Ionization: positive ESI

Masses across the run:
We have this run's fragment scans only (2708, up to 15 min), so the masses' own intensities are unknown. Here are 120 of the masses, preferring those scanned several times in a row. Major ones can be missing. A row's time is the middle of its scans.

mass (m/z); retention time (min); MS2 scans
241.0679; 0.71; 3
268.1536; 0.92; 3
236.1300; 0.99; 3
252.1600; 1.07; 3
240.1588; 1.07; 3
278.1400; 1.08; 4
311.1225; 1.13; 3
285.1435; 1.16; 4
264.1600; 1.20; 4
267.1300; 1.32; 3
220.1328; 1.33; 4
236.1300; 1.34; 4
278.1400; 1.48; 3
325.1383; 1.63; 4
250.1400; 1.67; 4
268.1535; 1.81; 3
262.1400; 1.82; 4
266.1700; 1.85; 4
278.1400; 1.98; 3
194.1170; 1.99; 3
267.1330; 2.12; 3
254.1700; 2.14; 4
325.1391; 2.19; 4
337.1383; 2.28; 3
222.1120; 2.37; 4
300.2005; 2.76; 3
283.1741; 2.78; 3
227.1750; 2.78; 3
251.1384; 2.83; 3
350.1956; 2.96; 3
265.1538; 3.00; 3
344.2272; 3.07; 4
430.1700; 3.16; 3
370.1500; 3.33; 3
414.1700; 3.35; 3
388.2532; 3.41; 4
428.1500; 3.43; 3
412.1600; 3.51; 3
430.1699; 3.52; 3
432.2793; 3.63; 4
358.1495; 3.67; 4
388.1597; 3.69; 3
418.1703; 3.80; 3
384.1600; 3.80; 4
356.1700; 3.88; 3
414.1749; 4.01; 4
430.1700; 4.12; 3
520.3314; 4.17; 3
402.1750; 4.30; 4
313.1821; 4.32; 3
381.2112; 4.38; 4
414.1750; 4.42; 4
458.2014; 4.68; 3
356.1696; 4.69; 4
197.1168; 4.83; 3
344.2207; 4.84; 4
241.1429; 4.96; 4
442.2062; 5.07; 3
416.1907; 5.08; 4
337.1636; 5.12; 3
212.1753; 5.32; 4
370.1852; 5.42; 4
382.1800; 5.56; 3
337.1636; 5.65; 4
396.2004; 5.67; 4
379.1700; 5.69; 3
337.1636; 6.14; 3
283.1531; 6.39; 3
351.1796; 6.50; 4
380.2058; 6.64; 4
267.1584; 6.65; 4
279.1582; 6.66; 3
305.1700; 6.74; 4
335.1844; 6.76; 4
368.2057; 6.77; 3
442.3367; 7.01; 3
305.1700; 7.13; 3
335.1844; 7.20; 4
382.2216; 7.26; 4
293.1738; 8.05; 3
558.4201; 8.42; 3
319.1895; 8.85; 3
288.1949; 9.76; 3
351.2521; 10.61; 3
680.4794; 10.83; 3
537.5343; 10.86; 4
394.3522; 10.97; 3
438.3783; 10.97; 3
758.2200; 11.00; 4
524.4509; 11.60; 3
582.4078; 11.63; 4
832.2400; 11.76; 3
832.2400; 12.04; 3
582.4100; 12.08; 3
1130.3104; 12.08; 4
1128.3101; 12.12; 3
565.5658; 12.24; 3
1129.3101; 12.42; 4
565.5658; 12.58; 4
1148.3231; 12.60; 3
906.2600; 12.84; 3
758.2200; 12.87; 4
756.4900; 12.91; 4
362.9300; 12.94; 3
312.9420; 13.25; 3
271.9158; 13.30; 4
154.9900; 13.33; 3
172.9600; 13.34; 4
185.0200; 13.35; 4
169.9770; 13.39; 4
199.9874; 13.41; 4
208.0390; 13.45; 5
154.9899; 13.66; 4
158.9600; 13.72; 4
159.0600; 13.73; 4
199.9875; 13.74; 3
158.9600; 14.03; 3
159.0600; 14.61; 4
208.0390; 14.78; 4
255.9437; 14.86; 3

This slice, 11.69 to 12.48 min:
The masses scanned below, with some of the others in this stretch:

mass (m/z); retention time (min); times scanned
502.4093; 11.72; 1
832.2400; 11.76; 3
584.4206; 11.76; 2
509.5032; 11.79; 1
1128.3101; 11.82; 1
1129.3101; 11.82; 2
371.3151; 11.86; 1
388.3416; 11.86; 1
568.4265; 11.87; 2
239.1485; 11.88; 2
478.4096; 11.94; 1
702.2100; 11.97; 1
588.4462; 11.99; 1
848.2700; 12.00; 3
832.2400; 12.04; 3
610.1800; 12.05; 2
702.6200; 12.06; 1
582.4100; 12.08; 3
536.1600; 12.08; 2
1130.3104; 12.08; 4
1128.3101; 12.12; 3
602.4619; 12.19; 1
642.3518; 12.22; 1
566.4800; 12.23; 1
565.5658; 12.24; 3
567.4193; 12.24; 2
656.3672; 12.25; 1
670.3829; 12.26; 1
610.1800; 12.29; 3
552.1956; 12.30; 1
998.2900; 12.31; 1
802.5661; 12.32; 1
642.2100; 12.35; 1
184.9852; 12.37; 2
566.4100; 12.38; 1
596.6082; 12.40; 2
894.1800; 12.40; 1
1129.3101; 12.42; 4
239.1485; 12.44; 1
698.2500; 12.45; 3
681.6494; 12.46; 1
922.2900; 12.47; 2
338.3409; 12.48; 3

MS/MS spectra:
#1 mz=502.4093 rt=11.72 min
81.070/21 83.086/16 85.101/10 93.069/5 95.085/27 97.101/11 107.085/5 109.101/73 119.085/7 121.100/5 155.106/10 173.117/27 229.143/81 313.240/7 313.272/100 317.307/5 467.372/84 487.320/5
Tentative composition C28H56NO6+.
Assigned peaks:
- 81.070 = C6H9+
- 83.086 = C6H11+
- 85.101 = C6H13+
- 93.069 = C7H9+
- 95.085 = C7H11+
- 97.101 = C7H13+
- 107.085 = C8H11+
- 109.101 = C8H13+
- 119.085 = C9H11+
- 155.106 = C9H15O2+
- 173.117 = C9H17O3+
- 229.143 = C12H21O4+
- 313.272 = C19H37O3+
- 467.372 = C28H51O5+

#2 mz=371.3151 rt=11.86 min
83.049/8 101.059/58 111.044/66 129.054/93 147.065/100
[M+H]+ of Di(2-ethylhexyl) adipate (C22H42O4); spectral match. C(CCCC(=O)OCC(CC)CCCC)C(=O)OCC(CC)CCCC. Compound class: Fatty Acyls.
Assigned peaks:
- 83.049 = C5H7O+
- 101.059 = C5H9O2+
- 111.044 = C6H7O2+
- 129.054 = C6H9O3+
- 147.065 = C6H11O4+

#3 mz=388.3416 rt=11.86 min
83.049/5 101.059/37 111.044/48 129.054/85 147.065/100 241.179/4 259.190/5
Elutes with scan 2, and together they fit one molecule, C22H42O4, as [M+H]+ there and [M+NH4]+ here. The ion is then C22H46NO4+.
Assigned peaks:
- 83.049 = C5H7O+
- 101.059 = C5H9O2+
- 111.044 = C6H7O2+
- 129.054 = C6H9O3+
- 147.065 = C6H11O4+
- 259.190 = C14H27O4+

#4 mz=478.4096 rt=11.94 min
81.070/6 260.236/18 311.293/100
Ion C26H56NO6+, likely [M+NH4]+ of C26H52O6; structure open. Much of the strong signal is not assigned to this ion.

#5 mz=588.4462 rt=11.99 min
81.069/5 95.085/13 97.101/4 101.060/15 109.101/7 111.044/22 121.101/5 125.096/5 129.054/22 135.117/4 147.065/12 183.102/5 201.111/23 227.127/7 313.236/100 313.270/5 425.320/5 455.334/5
Ion C32H62NO8+, likely [M+NH4]+ of C32H58O8; structure open. Estimated probability 0.94.
Assigned peaks:
- 81.069 = C6H9+
- 95.085 = C7H11+
- 97.101 = C7H13+
- 101.060 = C5H9O2+
- 109.101 = C8H13+
- 111.044 = C6H7O2+
- 125.096 = C8H13O+
- 129.054 = C6H9O3+
- 135.117 = C10H15+
- 147.065 = C6H11O4+
- 183.102 = C10H15O3+
- 201.111 = C10H17O4+
- 227.127 = C12H19O4+
- 313.236 = C18H33O4+

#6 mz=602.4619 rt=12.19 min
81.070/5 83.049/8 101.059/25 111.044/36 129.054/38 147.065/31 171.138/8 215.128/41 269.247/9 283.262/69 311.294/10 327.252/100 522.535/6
Ion C33H64NO8+, likely [M+NH4]+ of C33H60O8; structure open. Estimated probability 0.90.
Assigned peaks:
- 81.070 = C6H9+
- 83.049 = C5H7O+
- 101.059 = C5H9O2+
- 111.044 = C6H7O2+
- 129.054 = C6H9O3+
- 147.065 = C6H11O4+
- 171.138 = C10H19O2+
- 215.128 = C11H19O4+
- 269.247 = C17H33O2+
- 283.262 = C18H35O2+
- 311.294 = C20H39O2+
- 327.252 = C19H35O4+
Structure candidates for C33H60O8 [M+NH4]+, most likely first:
- CCCCC(CC)COC(=O)CCCCC(=O)OCC(C)(C)COC(=O)CCCCC(=O)OCC(CC)CCCC (in silico) 0.11
- something else 0.89

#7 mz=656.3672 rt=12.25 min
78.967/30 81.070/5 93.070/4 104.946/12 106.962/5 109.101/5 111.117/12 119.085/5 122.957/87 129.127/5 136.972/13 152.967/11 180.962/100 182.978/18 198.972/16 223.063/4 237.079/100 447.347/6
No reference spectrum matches. No formula scored well. By mass alone: 129.127 C8H17O+, 111.117 C8H15+, 109.101 C8H13+, 81.070 C6H9+.

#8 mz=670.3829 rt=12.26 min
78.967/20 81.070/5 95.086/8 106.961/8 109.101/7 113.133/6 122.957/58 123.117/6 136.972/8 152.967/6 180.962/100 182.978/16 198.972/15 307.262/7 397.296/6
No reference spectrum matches. No formula scored well. By mass alone: 123.117 C9H15+, 113.133 C8H17+, 109.101 C8H13+, 95.086 C7H11+.

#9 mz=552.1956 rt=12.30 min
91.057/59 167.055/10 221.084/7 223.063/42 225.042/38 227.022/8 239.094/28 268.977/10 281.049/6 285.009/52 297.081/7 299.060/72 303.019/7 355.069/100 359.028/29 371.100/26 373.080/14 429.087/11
Likely siloxane background ion. Estimated probability 0.95.

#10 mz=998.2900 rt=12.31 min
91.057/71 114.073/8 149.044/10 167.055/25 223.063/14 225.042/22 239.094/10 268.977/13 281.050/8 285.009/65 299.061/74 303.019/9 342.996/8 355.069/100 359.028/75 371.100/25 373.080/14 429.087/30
Likely siloxane background ion. Estimated probability 0.95.

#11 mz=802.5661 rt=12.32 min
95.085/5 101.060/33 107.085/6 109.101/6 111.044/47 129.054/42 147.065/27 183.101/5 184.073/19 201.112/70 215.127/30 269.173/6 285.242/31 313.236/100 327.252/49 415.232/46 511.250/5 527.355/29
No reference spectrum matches. No formula scored well. By mass alone: 147.065 C6H11O4+, 129.054 C6H9O3+, 111.044 C6H7O2+, 109.101 C8H13+, 107.085 C8H11+, 101.060 C5H9O2+.

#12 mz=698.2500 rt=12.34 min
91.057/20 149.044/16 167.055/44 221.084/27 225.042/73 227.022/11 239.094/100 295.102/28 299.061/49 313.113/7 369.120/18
Likely siloxane background ion. Estimated probability 0.95.

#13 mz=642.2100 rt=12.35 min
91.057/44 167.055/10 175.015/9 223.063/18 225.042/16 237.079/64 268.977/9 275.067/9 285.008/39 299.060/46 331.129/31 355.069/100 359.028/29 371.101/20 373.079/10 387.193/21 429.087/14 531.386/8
Likely siloxane background ion. Estimated probability 0.95.

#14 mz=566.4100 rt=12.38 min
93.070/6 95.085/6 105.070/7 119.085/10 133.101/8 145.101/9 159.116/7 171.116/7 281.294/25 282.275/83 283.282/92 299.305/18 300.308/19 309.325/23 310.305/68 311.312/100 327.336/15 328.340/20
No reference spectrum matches. No formula scored well. By mass alone: 171.116 C13H15+, 159.116 C12H15+, 119.085 C9H11+, 105.070 C8H9+, 95.085 C7H11+, 93.070 C7H9+.

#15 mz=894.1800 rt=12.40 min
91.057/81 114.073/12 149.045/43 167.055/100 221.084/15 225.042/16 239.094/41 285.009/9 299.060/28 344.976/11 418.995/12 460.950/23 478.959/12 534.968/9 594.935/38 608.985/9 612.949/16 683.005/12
Likely siloxane background ion. Estimated probability 0.95.

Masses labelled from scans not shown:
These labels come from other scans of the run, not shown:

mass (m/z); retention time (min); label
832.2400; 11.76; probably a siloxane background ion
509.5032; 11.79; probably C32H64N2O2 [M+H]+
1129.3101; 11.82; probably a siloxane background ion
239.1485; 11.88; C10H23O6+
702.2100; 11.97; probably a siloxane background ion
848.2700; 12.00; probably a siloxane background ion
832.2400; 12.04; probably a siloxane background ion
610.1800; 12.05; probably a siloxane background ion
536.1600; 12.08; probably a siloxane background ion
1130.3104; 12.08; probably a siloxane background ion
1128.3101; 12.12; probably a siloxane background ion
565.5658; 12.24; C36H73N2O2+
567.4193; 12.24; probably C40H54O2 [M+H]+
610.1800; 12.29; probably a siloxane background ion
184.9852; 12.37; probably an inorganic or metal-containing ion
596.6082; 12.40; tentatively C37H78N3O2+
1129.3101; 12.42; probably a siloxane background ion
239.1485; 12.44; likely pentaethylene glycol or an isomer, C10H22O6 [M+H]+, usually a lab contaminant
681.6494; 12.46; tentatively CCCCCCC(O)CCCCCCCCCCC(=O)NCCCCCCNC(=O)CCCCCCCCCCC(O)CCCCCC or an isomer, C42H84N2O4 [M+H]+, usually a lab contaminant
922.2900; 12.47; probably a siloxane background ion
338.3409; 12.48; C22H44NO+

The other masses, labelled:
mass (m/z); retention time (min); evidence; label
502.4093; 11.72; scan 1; tentatively C28H56NO6+
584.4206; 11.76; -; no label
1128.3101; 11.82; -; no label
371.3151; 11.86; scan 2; putatively Di(2-ethylhexyl) adipate, C22H42O4 [M+H]+, usually a lab contaminant
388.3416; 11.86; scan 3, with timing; probably [M+NH4]+ of the molecule that gives 371.3151 (putatively Di(2-ethylhexyl) adipate), usually a lab contaminant
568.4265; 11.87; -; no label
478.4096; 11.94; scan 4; probably C26H52O6 [M+NH4]+ (the spectrum may be mixed)
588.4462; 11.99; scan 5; probably C32H58O8 [M+NH4]+
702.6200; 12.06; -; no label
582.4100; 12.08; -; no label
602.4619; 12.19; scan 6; probably C33H60O8 [M+NH4]+
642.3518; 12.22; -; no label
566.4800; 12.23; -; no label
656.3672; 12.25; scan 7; no label
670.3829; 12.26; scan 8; no label
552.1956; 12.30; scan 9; probably a siloxane background ion
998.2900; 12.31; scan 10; probably a siloxane background ion
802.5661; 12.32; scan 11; no label
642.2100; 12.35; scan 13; probably a siloxane background ion
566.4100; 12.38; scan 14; no label
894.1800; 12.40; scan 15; probably a siloxane background ion
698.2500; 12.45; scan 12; probably a siloxane background ion

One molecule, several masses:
- At 11.86 min, 2 masses probably come from one molecule, putatively Di(2-ethylhexyl) adipate (C22H42O4), usually a lab contaminant: 371.3151 [M+H]+ and 388.3416 [M+NH4]+.